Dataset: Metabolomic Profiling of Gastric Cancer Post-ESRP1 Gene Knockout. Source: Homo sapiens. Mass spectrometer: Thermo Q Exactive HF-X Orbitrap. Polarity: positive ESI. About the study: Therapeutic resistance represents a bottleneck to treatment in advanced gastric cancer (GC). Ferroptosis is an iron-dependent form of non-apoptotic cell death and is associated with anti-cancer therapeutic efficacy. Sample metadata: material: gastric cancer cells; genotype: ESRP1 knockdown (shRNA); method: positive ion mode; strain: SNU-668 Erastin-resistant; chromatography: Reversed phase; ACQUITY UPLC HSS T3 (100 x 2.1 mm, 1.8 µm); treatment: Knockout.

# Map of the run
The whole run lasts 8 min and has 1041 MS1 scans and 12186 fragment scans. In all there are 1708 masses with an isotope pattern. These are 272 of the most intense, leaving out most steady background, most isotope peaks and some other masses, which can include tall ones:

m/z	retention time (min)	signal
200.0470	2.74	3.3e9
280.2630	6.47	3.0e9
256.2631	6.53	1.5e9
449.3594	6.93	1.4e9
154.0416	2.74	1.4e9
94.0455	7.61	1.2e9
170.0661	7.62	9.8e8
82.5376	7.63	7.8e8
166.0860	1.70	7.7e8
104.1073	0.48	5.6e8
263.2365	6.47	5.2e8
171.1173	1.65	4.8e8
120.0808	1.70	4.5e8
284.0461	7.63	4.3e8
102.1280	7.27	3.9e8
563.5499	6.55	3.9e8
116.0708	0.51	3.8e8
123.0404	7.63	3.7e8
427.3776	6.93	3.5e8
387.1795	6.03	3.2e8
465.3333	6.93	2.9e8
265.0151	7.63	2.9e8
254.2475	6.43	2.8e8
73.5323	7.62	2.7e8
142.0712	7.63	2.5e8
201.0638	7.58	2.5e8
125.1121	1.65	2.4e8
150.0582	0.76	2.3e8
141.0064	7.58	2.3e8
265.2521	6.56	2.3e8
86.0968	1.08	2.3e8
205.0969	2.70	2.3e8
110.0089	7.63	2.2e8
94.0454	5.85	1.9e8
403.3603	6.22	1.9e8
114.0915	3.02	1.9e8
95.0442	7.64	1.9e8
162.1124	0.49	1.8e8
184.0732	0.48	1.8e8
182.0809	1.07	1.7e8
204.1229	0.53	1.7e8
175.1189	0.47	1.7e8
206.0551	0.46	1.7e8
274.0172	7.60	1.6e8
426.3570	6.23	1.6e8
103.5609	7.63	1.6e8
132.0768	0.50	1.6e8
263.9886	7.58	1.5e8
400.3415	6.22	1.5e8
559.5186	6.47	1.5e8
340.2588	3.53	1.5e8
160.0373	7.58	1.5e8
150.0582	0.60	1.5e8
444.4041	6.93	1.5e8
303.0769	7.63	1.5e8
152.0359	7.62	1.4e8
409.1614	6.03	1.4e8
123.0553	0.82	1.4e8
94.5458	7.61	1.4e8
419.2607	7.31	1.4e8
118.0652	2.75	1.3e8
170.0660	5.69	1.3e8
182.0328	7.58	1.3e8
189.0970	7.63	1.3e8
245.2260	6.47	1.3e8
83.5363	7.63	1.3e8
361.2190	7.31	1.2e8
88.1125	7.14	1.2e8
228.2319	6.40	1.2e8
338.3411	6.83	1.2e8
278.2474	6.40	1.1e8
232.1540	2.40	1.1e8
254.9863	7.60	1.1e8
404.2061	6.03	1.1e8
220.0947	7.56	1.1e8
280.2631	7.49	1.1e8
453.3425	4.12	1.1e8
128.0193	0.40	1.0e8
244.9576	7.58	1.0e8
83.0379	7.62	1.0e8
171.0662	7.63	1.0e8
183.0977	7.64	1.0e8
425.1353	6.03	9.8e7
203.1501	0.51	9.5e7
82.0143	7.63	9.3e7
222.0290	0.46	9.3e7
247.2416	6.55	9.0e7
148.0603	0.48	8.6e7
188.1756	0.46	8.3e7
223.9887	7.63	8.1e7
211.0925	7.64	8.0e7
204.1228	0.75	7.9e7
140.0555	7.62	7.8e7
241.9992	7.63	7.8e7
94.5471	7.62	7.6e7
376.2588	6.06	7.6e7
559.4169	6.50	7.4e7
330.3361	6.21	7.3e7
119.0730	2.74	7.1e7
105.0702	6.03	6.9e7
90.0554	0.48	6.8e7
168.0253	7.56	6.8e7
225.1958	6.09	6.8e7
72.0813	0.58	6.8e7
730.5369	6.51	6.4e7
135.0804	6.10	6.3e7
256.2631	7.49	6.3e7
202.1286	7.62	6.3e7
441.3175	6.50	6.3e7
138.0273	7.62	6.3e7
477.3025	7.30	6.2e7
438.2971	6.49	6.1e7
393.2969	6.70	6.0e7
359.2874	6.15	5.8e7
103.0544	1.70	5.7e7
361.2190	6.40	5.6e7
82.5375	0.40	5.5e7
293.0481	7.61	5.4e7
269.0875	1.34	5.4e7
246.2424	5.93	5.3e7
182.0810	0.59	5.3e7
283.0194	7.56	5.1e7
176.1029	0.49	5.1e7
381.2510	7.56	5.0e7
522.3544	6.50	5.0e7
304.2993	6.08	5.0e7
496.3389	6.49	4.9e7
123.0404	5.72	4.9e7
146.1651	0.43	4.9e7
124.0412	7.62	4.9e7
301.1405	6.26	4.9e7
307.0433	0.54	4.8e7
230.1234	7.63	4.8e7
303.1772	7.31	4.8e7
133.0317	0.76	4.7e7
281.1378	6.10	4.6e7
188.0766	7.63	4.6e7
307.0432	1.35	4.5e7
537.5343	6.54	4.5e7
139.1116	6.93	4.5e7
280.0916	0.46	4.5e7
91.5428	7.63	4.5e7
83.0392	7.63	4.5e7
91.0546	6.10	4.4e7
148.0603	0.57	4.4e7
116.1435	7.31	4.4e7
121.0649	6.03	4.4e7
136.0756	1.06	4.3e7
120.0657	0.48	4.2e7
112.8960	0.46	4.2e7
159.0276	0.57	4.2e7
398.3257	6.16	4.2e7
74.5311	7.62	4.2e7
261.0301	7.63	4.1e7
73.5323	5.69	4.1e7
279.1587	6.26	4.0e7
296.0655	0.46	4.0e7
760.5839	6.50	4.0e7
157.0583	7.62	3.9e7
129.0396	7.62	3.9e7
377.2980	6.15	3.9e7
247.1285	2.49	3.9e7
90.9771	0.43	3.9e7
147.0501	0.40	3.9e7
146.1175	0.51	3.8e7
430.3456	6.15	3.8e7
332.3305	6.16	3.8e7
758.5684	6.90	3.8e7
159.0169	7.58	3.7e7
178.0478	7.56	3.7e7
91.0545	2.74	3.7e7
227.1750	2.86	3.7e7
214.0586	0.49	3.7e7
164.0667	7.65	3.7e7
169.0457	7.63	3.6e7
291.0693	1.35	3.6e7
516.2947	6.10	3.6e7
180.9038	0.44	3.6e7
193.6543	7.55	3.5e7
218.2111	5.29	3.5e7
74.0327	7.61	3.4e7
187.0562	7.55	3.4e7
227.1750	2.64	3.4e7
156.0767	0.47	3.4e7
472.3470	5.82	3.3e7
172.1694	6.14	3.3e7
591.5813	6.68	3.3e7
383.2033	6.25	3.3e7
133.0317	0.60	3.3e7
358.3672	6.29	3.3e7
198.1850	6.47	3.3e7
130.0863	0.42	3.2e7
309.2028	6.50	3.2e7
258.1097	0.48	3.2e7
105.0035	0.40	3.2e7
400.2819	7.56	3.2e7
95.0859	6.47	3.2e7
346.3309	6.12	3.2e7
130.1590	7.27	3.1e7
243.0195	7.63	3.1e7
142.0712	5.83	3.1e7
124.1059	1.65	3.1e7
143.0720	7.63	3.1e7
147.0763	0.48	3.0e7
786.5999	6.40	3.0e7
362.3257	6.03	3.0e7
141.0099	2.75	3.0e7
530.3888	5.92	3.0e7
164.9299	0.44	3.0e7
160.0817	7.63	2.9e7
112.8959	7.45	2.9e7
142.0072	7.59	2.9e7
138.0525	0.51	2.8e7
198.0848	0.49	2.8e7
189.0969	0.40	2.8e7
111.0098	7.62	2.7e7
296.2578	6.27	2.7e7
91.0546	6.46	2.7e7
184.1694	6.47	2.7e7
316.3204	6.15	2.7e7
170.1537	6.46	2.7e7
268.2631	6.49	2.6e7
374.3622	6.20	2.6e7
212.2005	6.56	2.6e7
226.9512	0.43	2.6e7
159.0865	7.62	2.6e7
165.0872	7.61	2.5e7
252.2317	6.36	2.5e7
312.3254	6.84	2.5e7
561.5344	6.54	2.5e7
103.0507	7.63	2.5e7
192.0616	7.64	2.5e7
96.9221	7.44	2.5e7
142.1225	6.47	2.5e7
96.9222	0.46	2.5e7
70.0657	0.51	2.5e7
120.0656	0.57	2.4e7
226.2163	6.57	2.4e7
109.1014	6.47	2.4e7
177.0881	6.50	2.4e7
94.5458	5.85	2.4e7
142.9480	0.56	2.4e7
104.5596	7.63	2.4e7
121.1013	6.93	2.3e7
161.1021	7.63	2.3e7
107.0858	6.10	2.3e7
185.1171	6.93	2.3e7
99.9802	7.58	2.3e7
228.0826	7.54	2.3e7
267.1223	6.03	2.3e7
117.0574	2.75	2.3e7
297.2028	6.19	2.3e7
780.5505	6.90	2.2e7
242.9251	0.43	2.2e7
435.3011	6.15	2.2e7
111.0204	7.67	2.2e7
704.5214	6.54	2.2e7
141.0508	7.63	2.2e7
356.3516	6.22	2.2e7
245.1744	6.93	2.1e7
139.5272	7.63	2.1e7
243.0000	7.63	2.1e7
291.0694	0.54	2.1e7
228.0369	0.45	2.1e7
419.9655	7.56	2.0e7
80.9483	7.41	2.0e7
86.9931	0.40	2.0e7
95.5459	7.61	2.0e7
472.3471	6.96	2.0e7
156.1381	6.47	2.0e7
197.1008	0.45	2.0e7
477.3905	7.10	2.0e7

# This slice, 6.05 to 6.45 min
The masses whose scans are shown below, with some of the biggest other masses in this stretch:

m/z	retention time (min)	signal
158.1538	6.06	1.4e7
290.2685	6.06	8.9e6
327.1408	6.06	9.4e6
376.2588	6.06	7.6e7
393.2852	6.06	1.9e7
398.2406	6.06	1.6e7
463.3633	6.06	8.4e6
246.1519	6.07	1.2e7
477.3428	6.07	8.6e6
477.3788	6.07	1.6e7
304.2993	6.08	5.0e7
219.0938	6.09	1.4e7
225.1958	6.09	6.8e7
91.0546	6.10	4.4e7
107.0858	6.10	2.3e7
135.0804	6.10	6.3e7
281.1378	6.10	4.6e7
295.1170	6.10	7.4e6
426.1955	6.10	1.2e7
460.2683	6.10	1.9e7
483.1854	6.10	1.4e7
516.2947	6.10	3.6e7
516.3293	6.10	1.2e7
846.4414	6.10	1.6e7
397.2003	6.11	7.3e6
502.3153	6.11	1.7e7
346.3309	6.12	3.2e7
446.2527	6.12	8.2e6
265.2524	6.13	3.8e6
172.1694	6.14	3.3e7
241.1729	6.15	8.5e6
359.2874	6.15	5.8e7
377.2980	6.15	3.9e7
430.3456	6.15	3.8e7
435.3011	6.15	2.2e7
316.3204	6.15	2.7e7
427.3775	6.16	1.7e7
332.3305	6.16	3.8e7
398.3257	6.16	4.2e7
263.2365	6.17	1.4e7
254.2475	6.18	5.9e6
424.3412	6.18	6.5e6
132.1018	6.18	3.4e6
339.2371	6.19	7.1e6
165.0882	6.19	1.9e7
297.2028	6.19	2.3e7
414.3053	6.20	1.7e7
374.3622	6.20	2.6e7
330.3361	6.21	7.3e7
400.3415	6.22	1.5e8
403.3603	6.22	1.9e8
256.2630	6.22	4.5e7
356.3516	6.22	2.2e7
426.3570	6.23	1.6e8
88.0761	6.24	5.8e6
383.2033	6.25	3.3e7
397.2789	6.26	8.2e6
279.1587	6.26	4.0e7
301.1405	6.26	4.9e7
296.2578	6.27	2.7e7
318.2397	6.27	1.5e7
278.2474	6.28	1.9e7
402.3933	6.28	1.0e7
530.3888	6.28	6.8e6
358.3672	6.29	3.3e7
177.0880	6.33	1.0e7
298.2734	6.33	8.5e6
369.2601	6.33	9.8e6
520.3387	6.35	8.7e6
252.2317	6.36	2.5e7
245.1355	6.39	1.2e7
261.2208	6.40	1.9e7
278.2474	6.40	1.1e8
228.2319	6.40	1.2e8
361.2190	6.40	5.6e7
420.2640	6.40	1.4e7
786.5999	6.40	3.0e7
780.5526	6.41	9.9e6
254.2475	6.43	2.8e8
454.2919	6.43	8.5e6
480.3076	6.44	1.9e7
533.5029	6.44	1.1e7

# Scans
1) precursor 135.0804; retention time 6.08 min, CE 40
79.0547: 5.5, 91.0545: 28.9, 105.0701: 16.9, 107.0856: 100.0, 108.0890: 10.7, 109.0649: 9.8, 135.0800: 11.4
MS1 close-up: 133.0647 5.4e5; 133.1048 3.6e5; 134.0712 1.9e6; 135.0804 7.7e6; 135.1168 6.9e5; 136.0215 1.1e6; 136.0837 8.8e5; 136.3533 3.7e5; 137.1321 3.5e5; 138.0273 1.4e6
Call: Ion formula C9H11O+; adduct and structure open. Likely class: Benzene and substituted derivatives. May be an in-source fragment.

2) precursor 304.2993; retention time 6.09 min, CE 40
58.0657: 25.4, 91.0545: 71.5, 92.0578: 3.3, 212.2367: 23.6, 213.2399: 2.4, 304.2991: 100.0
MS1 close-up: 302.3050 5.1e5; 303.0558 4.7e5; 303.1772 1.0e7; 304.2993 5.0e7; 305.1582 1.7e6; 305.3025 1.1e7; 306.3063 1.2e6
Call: [M]+ of C21H38N: Benzododecinium, CCCCCCCCCCCC[N+](C)(C)Cc1ccccc1, or an isomer much like it. Likely class: Benzene and substituted derivatives.
Possible structures for C21H38N [M]+ (probability): 0.48 Benzododecinium, CCCCCCCCCCCC[N+](C)(C)Cc1ccccc1; 0.52 other

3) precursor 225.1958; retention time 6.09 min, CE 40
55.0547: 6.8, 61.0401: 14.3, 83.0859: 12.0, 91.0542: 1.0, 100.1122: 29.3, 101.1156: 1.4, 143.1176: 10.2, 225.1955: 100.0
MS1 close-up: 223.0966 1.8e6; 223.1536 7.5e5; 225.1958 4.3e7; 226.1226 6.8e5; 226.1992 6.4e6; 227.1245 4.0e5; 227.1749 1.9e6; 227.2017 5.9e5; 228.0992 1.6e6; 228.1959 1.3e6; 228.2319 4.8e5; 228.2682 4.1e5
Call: Neutral formula C13H24N2O ([M+H]+); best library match Dicyclohexylurea, SMILES O=C(NC1CCCCC1)NC1CCCCC1. Compound class: Organic carbonic acids and derivatives.

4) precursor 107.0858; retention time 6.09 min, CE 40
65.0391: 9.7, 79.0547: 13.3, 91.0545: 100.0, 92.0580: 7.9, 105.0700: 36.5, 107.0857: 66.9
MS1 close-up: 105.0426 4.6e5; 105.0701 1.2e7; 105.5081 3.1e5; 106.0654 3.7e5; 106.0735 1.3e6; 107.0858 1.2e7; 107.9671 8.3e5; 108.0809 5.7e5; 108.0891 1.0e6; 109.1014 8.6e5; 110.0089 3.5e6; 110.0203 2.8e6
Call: Comes out with scan 1, whose fragments include this mass, so it may be a piece formed before the scan. From this scan alone: Ion formula C8H11+; adduct and structure open.
Possible structures for C8H12O [M+H-H2O]+ (probability): 0.07 2,5-dimethylcyclohexa-2,4-dien-1-ol, CC1=CC=C(C)C(O)C1; 0.06 1,5-dimethylcyclohexa-2,4-dien-1-ol, CC1=CC=CC(C)(O)C1; 0.05 1,4-dimethylcyclohexa-2,4-dien-1-ol, CC1=CCC(C)(O)C=C1; 0.82 other

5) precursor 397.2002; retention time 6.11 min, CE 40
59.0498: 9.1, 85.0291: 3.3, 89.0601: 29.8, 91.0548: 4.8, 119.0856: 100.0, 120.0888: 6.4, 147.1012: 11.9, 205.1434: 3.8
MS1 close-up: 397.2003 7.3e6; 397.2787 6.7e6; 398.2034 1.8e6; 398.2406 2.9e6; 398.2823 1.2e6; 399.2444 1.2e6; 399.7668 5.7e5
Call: Ion formula C24H29O5+; adduct and structure open.

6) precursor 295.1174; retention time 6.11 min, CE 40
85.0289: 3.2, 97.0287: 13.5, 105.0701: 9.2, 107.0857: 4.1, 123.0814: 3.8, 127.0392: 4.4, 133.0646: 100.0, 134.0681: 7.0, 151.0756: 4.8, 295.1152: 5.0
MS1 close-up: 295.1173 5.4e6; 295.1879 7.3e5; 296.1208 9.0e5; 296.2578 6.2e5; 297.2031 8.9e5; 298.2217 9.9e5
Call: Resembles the [M+H-H2O]+ spectrum of Glucopyranose, 1-O-[(2E)-3-(2-hydroxyphenyl)-1-oxo-2-propen-1-yl]- (O=C(C=Cc1ccccc1O)OC1OC(CO)C(O)C(O)C1O, m/z 309.0969); the precursor differs by +H2 -O. 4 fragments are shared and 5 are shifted. Ion formula C15H19O6+. Treat the relationship as a lead only.

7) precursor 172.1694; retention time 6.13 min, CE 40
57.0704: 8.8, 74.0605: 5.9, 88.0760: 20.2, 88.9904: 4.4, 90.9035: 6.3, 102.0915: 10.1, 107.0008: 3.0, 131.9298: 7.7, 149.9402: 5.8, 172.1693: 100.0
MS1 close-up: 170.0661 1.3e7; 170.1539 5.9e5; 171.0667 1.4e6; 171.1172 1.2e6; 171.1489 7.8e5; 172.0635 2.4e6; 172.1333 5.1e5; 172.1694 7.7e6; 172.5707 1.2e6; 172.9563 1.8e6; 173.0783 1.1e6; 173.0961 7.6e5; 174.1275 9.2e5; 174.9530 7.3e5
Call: Likely formula C10H21NO ([M+H]+, ion C10H22NO+).
Possible structures for C10H21NO [M+H]+ (probability): 0.49 Decanamide, CCCCCCCCCC(N)=O; 0.51 other

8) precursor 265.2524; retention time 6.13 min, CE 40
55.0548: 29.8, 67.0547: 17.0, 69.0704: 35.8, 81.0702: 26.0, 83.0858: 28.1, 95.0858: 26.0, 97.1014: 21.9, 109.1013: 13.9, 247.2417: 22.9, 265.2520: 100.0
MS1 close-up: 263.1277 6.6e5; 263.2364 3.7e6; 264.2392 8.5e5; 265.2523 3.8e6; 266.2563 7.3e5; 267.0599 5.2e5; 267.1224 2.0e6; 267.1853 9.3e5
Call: Ion formula C18H33O+; adduct and structure open. Likely class: Fatty Acyls.

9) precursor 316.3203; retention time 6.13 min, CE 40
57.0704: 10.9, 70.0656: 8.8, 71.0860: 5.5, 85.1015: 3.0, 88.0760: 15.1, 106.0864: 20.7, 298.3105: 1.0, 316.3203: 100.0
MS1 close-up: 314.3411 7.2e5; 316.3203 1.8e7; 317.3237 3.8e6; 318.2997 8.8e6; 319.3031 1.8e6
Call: Ion formula C19H42NO2+; adduct and structure open.

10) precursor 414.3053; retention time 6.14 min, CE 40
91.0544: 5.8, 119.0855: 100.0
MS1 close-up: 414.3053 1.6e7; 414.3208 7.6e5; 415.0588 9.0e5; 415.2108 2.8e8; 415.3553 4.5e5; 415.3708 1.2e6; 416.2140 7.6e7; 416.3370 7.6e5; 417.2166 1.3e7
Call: Ion formula C19H44NO8+; adduct and structure open. Another ion of the same compound would help confirm this.

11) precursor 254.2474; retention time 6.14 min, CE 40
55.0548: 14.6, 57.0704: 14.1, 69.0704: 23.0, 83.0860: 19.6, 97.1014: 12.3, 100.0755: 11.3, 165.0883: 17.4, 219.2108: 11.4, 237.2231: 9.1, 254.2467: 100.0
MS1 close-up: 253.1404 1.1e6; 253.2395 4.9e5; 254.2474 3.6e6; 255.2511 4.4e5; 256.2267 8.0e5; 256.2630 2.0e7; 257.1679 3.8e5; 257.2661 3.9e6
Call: Ion formula C16H32NO+; adduct and structure open. May be an in-source fragment.

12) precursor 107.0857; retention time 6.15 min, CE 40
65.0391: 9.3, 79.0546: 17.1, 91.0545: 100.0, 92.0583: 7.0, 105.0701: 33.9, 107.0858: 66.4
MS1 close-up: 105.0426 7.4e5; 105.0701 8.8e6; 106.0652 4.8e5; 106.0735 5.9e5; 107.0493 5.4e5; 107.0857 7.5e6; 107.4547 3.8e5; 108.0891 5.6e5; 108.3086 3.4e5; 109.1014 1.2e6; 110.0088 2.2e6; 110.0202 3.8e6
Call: Comes out with scan 1, which has this ion among its fragments, so it may be a piece formed before the scan. Without that clue: Ion formula C8H11+; adduct and structure open.
Possible structures for C8H12O [M+H-H2O]+ (probability): 0.07 2,5-dimethylcyclohexa-2,4-dien-1-ol, CC1=CC=C(C)C(O)C1; 0.06 1,5-dimethylcyclohexa-2,4-dien-1-ol, CC1=CC=CC(C)(O)C1; 0.05 1,4-dimethylcyclohexa-2,4-dien-1-ol, CC1=CCC(C)(O)C=C1; 0.82 other

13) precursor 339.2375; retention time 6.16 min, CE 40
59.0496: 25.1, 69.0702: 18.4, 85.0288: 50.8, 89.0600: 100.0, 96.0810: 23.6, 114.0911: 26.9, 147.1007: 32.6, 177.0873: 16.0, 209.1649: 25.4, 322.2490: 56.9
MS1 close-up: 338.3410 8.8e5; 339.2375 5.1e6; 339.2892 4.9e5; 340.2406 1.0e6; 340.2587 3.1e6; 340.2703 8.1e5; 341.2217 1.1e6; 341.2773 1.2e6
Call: Likely formula C16H34O7 ([M+H]+, ion C16H35O7+). Likely class: Organooxygen compounds.
Possible structures for C16H34O7 [M+H]+ (probability): 0.09 CC(O)COC(C)COC(C)COC(C)COCCOCCO; 0.03 CC(CO)OCC(C)OCC(C)OCC(C)OCCOCCO (in silico); 0.88 other

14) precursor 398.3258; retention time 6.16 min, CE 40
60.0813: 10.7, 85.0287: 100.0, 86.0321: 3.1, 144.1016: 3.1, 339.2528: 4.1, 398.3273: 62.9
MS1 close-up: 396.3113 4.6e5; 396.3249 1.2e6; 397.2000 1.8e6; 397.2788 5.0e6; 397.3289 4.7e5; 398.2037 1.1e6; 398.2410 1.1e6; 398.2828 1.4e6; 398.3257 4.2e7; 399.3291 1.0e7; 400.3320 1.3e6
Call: CAR 16:1, C23H43NO4, [M+H]+; acylcarnitine by its class-specific fragments.

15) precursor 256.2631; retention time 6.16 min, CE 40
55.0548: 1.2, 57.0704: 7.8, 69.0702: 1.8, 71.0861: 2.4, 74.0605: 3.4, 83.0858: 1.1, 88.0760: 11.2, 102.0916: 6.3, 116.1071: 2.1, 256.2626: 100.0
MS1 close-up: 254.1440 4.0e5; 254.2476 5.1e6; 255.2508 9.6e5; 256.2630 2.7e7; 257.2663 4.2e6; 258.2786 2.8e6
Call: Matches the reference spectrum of Palmitamide. Formula C16H33NO, ion [M+H]+, structure C(CCCCCCCC)CCCCCCC(N)=O. The spectrum does not place double bonds or branches. Belongs to Fatty Acyls.

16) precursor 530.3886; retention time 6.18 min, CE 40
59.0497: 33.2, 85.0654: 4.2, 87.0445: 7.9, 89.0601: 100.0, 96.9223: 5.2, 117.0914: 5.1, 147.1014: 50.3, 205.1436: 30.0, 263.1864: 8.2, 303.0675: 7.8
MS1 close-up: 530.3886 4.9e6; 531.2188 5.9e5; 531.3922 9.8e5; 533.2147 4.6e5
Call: Likely formula C25H52O10 ([M+NH4]+, ion C25H56NO10+).
Possible structures for C25H52O10 [M+NH4]+ (probability): 0.08 CC(CO)OCC(C)OCC(C)OCC(C)OCC(C)OCC(C)OCC(C)OCCOCCO (in silico); 0.03 COCC(O)COC(C)COC(C)COC(C)COC(C)COC(C)COC(C)COC(C)CO; 0.89 other

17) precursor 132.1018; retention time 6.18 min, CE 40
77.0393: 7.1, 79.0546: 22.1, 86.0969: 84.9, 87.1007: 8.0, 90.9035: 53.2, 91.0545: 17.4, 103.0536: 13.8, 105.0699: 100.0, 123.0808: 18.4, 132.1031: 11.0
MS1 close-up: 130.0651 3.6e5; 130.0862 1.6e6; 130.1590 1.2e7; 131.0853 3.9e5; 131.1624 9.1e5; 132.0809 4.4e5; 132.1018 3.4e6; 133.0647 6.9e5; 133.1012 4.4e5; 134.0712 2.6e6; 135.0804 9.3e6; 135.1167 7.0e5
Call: Precursor loses CH2O2 to 86.0969. Likely formula C6H13NO2 ([M+H]+, ion C6H14NO2+). Much of the strong signal is not assigned to this ion.

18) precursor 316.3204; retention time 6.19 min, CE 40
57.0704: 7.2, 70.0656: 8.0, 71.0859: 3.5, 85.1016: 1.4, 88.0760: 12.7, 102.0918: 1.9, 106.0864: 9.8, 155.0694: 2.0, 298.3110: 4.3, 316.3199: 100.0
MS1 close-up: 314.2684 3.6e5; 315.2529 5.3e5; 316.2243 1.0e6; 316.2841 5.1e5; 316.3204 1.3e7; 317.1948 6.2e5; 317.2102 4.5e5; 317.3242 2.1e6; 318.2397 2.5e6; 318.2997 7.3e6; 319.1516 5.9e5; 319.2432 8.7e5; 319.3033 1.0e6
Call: Ion formula C19H42NO2+; adduct and structure open.

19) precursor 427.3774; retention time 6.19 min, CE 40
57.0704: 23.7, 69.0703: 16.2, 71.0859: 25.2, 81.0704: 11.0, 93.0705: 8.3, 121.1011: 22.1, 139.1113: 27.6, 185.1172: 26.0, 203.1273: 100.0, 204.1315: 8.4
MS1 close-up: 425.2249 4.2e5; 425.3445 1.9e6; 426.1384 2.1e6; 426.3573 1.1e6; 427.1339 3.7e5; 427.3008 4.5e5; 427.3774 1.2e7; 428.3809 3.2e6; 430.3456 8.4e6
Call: Likely formula C26H50O4 ([M+H]+, ion C26H51O4+). Likely class: Fatty Acyls.
Possible structures for C26H50O4 [M+H]+ (probability): 0.11 bis (2ethylhexyl) sebacate, CCCCC(CC)COC(=O)CCCCCCCCC(=O)OCC(CC)CCCC; 0.08 Dioctyl sebacate, CCCCCCCCOC(=O)CCCCCCCCC(=O)OCCCCCCCC; 0.81 other

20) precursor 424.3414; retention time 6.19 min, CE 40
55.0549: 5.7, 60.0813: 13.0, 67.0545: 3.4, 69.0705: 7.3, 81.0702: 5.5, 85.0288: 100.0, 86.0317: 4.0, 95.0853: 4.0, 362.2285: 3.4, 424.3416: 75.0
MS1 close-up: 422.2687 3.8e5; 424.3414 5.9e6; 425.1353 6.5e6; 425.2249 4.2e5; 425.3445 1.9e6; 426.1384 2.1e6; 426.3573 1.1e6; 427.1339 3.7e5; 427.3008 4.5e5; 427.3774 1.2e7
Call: Ion formula C25H46NO4+; adduct and structure open. Likely class: Fatty Acyls.

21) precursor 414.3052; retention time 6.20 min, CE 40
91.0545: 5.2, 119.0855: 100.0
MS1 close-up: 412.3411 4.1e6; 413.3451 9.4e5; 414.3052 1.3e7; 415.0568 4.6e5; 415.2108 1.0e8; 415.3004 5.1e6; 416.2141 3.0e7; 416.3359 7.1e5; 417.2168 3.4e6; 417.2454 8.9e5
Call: Ion formula C19H44NO8+; adduct and structure open. Another ion of the same compound would help confirm this.

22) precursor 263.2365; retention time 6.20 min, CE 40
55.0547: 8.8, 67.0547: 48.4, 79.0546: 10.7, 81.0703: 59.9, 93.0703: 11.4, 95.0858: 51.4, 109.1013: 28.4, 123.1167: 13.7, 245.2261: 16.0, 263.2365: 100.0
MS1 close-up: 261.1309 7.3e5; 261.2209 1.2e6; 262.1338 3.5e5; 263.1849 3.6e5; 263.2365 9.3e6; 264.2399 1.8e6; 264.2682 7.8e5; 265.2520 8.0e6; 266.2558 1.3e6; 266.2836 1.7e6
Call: Ion formula C18H31O+; adduct and structure open. Likely class: Fatty Acyls.

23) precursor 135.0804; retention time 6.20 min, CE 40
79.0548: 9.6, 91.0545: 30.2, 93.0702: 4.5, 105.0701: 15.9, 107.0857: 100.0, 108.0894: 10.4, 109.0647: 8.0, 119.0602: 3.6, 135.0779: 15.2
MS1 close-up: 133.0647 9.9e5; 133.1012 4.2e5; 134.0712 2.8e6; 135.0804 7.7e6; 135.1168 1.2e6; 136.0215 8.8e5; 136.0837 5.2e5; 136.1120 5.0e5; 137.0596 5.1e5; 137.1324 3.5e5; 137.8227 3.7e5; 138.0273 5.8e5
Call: Ion formula C9H11O+; adduct and structure open. Likely class: Benzene and substituted derivatives.

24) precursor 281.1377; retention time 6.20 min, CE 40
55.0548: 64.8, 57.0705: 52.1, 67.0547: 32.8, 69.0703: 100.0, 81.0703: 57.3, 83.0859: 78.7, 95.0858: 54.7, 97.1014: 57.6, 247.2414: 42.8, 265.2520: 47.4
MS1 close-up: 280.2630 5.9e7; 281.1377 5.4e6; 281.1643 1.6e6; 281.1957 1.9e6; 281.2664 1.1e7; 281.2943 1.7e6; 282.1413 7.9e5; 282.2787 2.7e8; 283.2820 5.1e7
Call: Ion formula C15H21O5+; adduct and structure open. May be an in-source fragment.

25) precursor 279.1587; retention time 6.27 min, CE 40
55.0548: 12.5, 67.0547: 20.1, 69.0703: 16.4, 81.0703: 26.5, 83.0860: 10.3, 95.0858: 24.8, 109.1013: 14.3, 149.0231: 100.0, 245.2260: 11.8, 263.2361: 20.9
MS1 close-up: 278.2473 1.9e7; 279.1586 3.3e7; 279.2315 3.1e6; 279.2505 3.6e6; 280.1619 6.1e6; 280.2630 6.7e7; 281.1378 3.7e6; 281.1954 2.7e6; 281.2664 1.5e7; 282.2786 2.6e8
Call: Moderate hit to Dibutyl phthalate, C(=O)(OCCCC)c1ccccc1C(=O)OCCCC; C16H22O4 as [M+H]+. The formula is firmer than the structure. Belongs to Benzene and substituted derivatives.

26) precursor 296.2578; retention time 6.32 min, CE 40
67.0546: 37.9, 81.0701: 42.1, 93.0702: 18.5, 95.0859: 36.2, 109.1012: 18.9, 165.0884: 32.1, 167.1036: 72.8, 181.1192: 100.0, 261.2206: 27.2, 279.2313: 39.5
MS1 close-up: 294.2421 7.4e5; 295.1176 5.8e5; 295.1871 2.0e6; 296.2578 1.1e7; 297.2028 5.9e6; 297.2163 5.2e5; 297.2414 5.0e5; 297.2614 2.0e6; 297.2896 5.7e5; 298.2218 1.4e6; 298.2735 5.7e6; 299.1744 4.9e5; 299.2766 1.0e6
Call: Precursor loses NH3 to 279.2313, H2O + NH3 to 261.2206. Ion formula C18H34NO2+; adduct and structure open.

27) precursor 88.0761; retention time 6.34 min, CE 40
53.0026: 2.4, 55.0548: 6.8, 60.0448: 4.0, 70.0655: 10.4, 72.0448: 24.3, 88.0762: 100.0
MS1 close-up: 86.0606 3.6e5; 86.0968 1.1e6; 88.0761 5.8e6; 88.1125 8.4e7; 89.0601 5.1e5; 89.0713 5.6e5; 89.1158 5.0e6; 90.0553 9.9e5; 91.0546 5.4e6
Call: Precursor loses H2O to 70.0655. Likely formula C4H9NO ([M+H]+, ion C4H10NO+). The spectrum may be mixed.
Possible structures for C4H9NO [M+H]+ (probability): 0.18 Butyramide, CCCC(N)=O; 0.15 Dimethylacetamide, CC(=O)N(C)C; 0.06 Isobutyramide, CC(C)C(N)=O; 0.06 3-aminobut-3-en-1-ol, C=C(N)CCO; 0.55 other

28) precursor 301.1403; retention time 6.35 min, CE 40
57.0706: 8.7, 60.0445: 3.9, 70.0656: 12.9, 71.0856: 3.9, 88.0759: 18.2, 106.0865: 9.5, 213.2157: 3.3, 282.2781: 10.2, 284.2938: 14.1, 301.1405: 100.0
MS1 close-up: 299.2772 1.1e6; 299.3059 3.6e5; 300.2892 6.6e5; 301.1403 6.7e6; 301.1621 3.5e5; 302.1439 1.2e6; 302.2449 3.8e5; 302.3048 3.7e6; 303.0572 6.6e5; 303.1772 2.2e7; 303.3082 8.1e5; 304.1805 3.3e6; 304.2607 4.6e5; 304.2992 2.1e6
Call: Elutes with scan 25, and together they fit one molecule, C16H22O4, as [M+H]+ there and [M+Na]+ here. Without that clue: Low-mass fragments fit 106.0865 C4H12NO2+, 88.0759 C4H10NO+, 71.0856 C5H11+, 70.0656 C4H8N+, 60.0445 C2H6NO+. Possible markers: 70.0656 (proline immonium).

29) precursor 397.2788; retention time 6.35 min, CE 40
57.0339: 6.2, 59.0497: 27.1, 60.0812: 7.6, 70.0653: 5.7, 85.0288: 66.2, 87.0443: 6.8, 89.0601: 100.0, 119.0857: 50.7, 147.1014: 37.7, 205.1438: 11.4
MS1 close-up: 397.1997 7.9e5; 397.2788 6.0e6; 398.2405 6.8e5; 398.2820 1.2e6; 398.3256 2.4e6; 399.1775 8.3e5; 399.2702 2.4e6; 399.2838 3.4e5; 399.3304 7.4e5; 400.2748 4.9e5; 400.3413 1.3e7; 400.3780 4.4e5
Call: Ion formula probably C19H41O8+.
Possible structures for C19H40O8 [M+H]+ (probability): 0.07 CC(CO)OCC(C)OCC(C)OCC(C)OCC(C)OCCOCCO (in silico); 0.05 COCC(O)COC(C)COC(C)COC(C)COC(C)COC(C)CO; 0.88 other

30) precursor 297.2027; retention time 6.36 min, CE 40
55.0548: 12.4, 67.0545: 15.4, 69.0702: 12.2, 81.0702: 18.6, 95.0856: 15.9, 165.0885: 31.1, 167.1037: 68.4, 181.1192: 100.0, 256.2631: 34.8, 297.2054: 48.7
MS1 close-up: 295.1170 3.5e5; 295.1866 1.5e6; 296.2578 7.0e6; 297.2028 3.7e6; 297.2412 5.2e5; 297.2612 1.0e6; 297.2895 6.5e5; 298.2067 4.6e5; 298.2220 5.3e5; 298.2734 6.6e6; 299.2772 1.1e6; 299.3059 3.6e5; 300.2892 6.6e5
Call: Low-mass fragments fit 95.0856 C7H11+, 81.0702 C6H9+, 69.0702 C5H9+, 67.0545 C5H7+, 55.0548 C4H7+.

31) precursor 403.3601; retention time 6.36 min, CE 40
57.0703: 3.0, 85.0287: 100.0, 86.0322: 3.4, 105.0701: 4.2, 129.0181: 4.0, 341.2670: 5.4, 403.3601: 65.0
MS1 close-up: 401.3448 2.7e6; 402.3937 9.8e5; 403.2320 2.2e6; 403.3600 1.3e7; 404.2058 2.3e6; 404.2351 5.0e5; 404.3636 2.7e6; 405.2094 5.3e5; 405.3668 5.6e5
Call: Low-mass fragments fit 85.0287 C4H5O2+. Ranked ion formulas (unconfirmed): C24H51O2S+ 0.10.

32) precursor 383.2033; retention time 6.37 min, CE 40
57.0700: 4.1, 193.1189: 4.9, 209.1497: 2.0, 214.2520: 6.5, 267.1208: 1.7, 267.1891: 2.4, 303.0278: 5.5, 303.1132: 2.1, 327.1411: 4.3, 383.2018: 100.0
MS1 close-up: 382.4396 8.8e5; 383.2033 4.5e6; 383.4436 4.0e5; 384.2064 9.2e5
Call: Precursor loses C4H8 to 327.1411. Low-mass fragments fit 57.0700 C4H9+.

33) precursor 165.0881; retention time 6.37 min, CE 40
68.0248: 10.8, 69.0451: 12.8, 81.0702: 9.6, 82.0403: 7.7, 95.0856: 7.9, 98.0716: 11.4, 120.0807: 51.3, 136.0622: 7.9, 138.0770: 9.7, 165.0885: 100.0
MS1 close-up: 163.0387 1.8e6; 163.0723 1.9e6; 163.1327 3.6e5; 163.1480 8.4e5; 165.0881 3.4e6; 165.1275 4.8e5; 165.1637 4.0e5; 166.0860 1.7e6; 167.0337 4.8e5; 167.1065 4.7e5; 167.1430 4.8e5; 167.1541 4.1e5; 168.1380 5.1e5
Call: Precursor loses HCN to 138.0770. Ion formula probably C6H9N6+. The call may need more than this one scan.

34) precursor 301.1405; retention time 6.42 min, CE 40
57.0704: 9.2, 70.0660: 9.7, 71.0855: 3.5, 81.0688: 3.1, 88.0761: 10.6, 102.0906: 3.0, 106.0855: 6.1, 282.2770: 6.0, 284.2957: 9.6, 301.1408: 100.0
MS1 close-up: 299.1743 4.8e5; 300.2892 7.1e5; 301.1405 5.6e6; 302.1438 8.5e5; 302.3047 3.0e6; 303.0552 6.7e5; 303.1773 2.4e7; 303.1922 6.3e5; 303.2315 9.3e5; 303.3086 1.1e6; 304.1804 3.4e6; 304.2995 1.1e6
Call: Appears at about the same time as scan 25, and together they fit one molecule, C16H22O4, as [M+H]+ there and [M+Na]+ here. Without that clue: Low-mass fragments fit 88.0761 C4H10NO+, 71.0855 C5H11+, 57.0704 C4H9+.

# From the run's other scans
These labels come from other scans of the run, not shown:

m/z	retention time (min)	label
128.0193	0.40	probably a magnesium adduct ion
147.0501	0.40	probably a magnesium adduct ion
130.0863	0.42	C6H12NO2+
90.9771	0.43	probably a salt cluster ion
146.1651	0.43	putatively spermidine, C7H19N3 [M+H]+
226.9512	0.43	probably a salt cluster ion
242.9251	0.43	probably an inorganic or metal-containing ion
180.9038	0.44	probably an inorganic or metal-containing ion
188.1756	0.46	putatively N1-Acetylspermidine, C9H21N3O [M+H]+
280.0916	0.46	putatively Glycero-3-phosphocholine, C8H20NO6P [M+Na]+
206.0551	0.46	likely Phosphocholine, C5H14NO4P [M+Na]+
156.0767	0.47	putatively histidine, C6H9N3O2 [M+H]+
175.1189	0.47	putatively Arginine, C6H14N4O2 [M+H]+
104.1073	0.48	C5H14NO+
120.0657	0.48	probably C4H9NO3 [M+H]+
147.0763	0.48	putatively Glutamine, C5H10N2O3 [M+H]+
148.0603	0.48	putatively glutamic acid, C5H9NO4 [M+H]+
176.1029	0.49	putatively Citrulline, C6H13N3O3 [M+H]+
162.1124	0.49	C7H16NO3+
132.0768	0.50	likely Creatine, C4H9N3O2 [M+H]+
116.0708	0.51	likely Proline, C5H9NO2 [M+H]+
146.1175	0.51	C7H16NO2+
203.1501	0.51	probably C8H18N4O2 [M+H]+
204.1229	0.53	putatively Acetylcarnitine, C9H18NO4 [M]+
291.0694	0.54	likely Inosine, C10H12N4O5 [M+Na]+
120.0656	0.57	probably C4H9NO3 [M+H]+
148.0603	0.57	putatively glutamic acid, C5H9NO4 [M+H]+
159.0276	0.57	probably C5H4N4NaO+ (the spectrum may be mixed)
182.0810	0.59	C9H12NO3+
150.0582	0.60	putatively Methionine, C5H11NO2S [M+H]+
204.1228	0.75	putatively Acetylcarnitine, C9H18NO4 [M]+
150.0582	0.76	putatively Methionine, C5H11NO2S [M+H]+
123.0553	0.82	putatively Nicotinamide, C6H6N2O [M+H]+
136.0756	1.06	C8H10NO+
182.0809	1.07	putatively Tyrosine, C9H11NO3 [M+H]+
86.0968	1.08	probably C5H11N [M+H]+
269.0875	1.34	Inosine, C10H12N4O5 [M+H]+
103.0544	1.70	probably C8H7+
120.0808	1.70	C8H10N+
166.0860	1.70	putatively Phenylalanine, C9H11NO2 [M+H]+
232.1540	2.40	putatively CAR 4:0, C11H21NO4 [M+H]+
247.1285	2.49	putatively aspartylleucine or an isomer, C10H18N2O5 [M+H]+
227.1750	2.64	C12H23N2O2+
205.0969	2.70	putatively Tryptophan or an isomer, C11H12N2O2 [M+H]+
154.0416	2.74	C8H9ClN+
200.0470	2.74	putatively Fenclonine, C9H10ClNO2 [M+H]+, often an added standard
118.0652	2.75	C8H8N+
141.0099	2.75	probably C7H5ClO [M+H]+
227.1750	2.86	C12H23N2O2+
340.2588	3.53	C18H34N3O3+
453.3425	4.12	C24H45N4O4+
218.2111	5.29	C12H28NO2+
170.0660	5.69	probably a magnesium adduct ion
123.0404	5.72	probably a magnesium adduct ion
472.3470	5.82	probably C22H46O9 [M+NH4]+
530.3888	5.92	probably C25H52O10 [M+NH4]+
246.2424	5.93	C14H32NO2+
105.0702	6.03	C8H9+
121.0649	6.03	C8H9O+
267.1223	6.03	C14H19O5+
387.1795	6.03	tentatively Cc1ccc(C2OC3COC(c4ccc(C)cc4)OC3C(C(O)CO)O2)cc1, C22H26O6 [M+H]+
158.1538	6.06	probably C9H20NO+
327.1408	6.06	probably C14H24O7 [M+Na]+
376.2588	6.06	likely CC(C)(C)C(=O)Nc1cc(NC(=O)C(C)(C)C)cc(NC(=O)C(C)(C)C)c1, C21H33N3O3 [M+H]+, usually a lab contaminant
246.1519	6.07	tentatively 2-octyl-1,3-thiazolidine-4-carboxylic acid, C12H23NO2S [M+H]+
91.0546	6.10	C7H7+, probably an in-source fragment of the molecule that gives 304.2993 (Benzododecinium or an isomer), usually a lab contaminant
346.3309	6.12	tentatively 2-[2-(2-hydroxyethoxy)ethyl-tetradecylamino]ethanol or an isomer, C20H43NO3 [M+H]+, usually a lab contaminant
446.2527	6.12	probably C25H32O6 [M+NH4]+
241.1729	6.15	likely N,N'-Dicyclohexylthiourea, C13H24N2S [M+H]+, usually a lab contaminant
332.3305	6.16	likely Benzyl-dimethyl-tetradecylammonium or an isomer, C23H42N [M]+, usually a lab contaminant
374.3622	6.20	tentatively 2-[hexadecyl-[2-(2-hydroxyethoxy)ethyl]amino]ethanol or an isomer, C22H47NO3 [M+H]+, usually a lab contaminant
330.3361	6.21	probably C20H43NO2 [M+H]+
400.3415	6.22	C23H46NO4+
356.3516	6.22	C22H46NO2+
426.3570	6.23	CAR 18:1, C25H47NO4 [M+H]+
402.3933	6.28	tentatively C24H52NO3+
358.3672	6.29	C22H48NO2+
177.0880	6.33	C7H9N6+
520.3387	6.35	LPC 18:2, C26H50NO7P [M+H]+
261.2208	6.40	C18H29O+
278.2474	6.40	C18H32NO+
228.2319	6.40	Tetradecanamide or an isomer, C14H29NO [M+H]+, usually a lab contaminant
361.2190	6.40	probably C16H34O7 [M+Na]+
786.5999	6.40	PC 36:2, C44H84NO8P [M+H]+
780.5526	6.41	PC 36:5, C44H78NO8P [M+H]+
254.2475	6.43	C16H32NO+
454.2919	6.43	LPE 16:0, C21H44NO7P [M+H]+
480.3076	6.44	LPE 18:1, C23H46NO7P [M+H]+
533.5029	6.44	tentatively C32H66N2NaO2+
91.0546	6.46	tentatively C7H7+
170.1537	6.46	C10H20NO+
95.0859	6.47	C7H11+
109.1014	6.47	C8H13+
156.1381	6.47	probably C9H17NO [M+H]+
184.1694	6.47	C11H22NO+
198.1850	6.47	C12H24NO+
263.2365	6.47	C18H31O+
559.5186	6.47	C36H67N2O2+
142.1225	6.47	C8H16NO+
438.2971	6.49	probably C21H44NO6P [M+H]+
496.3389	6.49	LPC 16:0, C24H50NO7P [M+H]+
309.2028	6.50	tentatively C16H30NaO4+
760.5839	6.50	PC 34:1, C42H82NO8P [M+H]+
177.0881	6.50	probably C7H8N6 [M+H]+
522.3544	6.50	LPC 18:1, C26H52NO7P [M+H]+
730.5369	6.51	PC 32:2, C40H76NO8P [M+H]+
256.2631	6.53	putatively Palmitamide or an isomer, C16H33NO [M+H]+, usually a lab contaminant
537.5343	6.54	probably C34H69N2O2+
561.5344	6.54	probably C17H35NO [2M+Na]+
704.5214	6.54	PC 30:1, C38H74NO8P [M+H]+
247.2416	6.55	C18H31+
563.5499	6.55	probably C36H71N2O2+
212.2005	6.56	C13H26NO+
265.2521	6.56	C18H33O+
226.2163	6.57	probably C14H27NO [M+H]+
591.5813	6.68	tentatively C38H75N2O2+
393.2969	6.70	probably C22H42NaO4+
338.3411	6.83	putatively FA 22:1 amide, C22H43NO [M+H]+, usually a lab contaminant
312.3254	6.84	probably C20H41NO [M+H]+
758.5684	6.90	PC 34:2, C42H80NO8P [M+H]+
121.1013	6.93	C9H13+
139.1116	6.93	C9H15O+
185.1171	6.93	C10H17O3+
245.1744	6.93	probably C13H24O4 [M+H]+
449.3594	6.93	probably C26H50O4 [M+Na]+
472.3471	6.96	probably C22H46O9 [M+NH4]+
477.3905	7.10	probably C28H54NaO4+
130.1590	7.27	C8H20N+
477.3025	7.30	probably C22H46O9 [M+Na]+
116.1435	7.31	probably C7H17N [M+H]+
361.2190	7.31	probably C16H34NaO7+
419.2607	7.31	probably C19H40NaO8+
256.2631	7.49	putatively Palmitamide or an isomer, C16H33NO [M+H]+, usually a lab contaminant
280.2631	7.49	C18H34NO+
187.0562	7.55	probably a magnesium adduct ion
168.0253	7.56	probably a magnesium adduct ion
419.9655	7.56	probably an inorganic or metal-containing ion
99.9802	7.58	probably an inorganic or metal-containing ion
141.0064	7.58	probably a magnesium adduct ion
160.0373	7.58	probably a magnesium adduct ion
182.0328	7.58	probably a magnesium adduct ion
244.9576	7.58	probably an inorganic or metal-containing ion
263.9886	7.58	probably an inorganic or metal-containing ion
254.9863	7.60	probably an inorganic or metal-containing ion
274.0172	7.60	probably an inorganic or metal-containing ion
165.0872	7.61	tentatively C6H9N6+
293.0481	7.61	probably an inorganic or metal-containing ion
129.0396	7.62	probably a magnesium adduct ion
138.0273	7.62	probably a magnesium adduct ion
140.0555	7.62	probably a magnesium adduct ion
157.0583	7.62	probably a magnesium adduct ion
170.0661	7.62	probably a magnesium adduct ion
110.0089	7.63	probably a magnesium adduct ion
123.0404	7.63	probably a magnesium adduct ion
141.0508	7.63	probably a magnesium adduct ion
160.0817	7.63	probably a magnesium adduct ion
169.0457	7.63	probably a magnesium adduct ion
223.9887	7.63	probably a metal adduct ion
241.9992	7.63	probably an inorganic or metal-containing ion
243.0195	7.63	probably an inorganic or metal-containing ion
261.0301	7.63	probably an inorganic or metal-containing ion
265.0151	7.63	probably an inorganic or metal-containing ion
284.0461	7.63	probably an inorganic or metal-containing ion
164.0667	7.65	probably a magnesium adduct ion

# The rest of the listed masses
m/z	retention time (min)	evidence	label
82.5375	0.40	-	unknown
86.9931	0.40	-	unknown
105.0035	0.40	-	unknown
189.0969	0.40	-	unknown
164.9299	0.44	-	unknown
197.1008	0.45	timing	probably [M+Na]+ of the molecule that gives 175.1189 (putatively Arginine)
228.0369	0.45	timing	probably [M+2Na-H]+ of the molecule that gives 206.0551 (likely Phosphocholine)
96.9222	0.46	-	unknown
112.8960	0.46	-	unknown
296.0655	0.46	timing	probably [M+K]+ of the molecule that gives 280.0916 (putatively Glycero-3-phosphocholine)
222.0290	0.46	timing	probably [M+K]+ of the molecule that gives 206.0551 (likely Phosphocholine)
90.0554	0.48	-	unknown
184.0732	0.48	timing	probably [M+H]+ of the molecule that gives 206.0551 (likely Phosphocholine)
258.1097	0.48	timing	probably [M+H]+ of the molecule that gives 280.0916 (putatively Glycero-3-phosphocholine)
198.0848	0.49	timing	probably [M+Na]+ of the molecule that gives 176.1029 (putatively Citrulline)
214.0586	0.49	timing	probably [M+K]+ of the molecule that gives 176.1029 (putatively Citrulline)
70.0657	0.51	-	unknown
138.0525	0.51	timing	probably [M+Na]+ of the molecule that gives 116.0708 (likely Proline)
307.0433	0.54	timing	probably [M+K]+ of the molecule that gives 291.0694 (likely Inosine)
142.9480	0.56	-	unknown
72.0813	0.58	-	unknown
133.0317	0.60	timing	probably [M+H-NH3]+ of the molecule that gives 150.0582 (putatively Methionine)
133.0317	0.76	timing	probably [M+H-NH3]+ of the molecule that gives 150.0582 (putatively Methionine)
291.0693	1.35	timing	probably [M+Na]+ of the molecule that gives 269.0875 (Inosine)
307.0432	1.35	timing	probably [M+K]+ of the molecule that gives 269.0875 (Inosine)
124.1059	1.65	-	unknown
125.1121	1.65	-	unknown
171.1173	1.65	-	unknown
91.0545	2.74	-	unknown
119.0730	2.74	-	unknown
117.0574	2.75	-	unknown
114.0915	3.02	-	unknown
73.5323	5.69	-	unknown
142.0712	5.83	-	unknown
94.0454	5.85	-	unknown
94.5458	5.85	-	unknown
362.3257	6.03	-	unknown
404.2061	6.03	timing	probably [M+NH4]+ of the molecule that gives 387.1795 (C22H26O6)
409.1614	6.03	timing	probably [M+Na]+ of the molecule that gives 387.1795 (C22H26O6)
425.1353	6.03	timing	probably [M+K]+ of the molecule that gives 387.1795 (C22H26O6)
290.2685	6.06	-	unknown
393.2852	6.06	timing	probably [M+NH4]+ of the molecule that gives 376.2588 (C21H33N3O3), usually a lab contaminant
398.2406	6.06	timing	probably [M+Na]+ of the molecule that gives 376.2588 (C21H33N3O3), usually a lab contaminant
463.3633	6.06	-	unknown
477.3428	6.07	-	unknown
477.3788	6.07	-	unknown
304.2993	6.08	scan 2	Benzododecinium or an isomer, C21H38N [M]+, usually a lab contaminant
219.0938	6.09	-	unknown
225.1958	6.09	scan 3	putatively Dicyclohexylurea, C13H24N2O [M+H]+, usually a lab contaminant
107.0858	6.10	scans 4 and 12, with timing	C8H11+, probably an in-source fragment of the molecule that gives 135.0804 (C9H11O+)
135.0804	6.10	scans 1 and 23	C9H11O+
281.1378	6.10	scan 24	C15H21O5+
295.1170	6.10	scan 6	C15H19O6+
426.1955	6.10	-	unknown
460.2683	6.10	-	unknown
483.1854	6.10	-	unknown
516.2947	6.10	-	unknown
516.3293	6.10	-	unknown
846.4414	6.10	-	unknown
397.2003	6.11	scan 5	C24H29O5+
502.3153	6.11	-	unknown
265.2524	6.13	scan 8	C18H33O+
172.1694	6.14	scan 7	probably C10H21NO [M+H]+
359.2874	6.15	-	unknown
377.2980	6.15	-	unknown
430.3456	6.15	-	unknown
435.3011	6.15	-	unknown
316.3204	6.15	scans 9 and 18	C19H42NO2+
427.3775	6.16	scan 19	probably C26H50O4 [M+H]+
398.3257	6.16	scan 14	CAR 16:1, C23H43NO4 [M+H]+
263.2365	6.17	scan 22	C18H31O+
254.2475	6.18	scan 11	C16H32NO+
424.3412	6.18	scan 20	C25H46NO4+
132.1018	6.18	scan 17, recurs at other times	probably C6H13NO2 [M+H]+ (the spectrum may be mixed) (perhaps background, or a peak's tail)
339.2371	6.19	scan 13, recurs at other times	probably C16H34O7 [M+H]+ (perhaps background, or a peak's tail)
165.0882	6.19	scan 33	tentatively C6H9N6+
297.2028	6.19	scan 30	unknown
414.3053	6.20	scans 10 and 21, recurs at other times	probably C19H44NO8+ (perhaps background, or a peak's tail)
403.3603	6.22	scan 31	unknown
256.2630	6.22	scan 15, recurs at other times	putatively Palmitamide or an isomer, C16H33NO [M+H]+, usually a lab contaminant (perhaps background, or a peak's tail)
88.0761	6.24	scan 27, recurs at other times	probably C4H9NO [M+H]+ (the spectrum may be mixed) (perhaps background, or a peak's tail)
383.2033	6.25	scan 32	unknown
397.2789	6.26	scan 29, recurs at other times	tentatively C19H41O8+ (perhaps background, or a peak's tail)
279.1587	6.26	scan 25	tentatively Dibutyl phthalate or an isomer, C16H22O4 [M+H]+, usually a lab contaminant
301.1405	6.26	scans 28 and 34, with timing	probably [M+Na]+ of the molecule that gives 279.1587 (tentatively Dibutyl phthalate or an isomer), usually a lab contaminant
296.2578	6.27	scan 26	C18H34NO2+, which with 318.2397 and 278.2474 fits [M+H]+ of C18H33NO2
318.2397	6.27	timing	probably [M+Na]+ of the molecule that gives 296.2578 (C18H33NO2)
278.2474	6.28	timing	probably [M+H-H2O]+ of the molecule that gives 296.2578 (C18H33NO2)
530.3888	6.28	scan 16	probably C25H52O10 [M+NH4]+
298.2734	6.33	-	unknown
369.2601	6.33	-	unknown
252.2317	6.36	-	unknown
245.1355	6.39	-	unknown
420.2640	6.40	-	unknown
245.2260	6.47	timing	probably [M+H-H2O]+ of the molecule that gives 263.2365 (C18H30O)
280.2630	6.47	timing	probably [M+NH4]+ of the molecule that gives 263.2365 (C18H30O)
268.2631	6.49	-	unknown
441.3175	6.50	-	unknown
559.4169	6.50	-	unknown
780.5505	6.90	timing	probably [M+Na]+ of the molecule that gives 758.5684 (PC 34:2)
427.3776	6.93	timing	probably [M+H]+ of the molecule that gives 449.3594 (C26H50O4)
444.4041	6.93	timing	probably [M+NH4]+ of the molecule that gives 449.3594 (C26H50O4)
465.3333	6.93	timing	probably [M+K]+ of the molecule that gives 449.3594 (C26H50O4)
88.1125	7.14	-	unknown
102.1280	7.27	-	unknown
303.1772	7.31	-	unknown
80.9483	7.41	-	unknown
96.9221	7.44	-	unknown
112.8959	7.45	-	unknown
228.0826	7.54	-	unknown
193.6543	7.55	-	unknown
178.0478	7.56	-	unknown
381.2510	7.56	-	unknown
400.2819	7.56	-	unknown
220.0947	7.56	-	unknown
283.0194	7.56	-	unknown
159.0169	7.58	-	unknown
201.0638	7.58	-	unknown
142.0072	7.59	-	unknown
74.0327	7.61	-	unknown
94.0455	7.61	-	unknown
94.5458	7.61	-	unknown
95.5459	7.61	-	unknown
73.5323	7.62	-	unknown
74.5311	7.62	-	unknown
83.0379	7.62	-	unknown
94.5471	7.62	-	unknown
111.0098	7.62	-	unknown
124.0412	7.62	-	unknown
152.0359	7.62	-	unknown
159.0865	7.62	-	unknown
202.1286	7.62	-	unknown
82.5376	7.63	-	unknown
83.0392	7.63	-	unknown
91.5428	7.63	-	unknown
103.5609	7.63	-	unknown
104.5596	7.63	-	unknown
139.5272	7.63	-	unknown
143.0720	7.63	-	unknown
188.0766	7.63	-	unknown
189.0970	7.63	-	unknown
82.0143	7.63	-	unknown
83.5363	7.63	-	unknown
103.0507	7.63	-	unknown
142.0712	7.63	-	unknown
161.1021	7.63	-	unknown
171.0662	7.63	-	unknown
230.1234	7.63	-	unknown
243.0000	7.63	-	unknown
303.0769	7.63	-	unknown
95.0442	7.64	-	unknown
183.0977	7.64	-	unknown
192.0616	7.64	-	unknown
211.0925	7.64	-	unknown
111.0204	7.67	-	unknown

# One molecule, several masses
- At 0.46 min, 3 masses probably come from one molecule, putatively Glycero-3-phosphocholine (C8H20NO6P): 280.0916 [M+Na]+, 258.1097 [M+H]+ and 296.0655 [M+K]+.
- At 0.46 min, 4 masses probably come from one molecule, likely Phosphocholine (C5H14NO4P): 206.0551 [M+Na]+, 184.0732 [M+H]+, 222.0290 [M+K]+ and 228.0369 [M+2Na-H]+.
- At 0.47 min, 2 masses probably come from one molecule, putatively Arginine (C6H14N4O2): 175.1189 [M+H]+ and 197.1008 [M+Na]+.
- At 0.49 min, 3 masses probably come from one molecule, putatively Citrulline (C6H13N3O3): 176.1029 [M+H]+, 198.0848 [M+Na]+ and 214.0586 [M+K]+.
- At 0.51 min, 2 masses probably come from one molecule, likely Proline (C5H9NO2): 116.0708 [M+H]+ and 138.0525 [M+Na]+.
- At 0.54 min, 2 masses probably come from one molecule, likely Inosine (C10H12N4O5): 291.0694 [M+Na]+ and 307.0433 [M+K]+.
- At 0.60 min, 2 masses probably come from one molecule, putatively Methionine (C5H11NO2S): 150.0582 [M+H]+ and 133.0317 [M+H-NH3]+.
- At 0.76 min, 2 masses probably come from one molecule, putatively Methionine (C5H11NO2S): 150.0582 [M+H]+ and 133.0317 [M+H-NH3]+.
- At 1.34 min, 3 masses probably come from one molecule, Inosine (C10H12N4O5): 269.0875 [M+H]+, 291.0693 [M+Na]+ and 307.0432 [M+K]+.
- At 6.03 min, 4 masses probably come from one molecule, tentatively Cc1ccc(C2OC3COC(c4ccc(C)cc4)OC3C(C(O)CO)O2)cc1 (C22H26O6): 387.1795 [M+H]+, 409.1614 [M+Na]+, 404.2061 [M+NH4]+ and 425.1353 [M+K]+.
- At 6.06 min, 3 masses probably come from one molecule, likely CC(C)(C)C(=O)Nc1cc(NC(=O)C(C)(C)C)cc(NC(=O)C(C)(C)C)c1 (C21H33N3O3), usually a lab contaminant: 376.2588 [M+H]+, 398.2406 [M+Na]+ and 393.2852 [M+NH4]+.
- At 6.08 min, 2 masses probably come from one molecule, Benzododecinium or an isomer (C21H38N), usually a lab contaminant: 304.2993 [M]+ and 91.0546 fragment.
- At 6.26 min, 2 masses probably come from one molecule, tentatively Dibutyl phthalate or an isomer (C16H22O4), usually a lab contaminant: 279.1587 [M+H]+ and 301.1405 [M+Na]+.
- At 6.27 min, 3 masses probably come from one molecule, C18H33NO2: 296.2578 [M+H]+, 318.2397 [M+Na]+ and 278.2474 [M+H-H2O]+.
- At 6.47 min, 3 masses probably come from one molecule, C18H30O: 263.2365 [M+H]+, 280.2630 [M+NH4]+ and 245.2260 [M+H-H2O]+.
- At 6.90 min, 2 masses probably come from one molecule, PC 34:2 (C42H80NO8P): 758.5684 [M+H]+ and 780.5505 [M+Na]+.
- At 6.93 min, 4 masses probably come from one molecule, C26H50O4: 449.3594 [M+Na]+, 427.3776 [M+H]+, 444.4041 [M+NH4]+ and 465.3333 [M+K]+.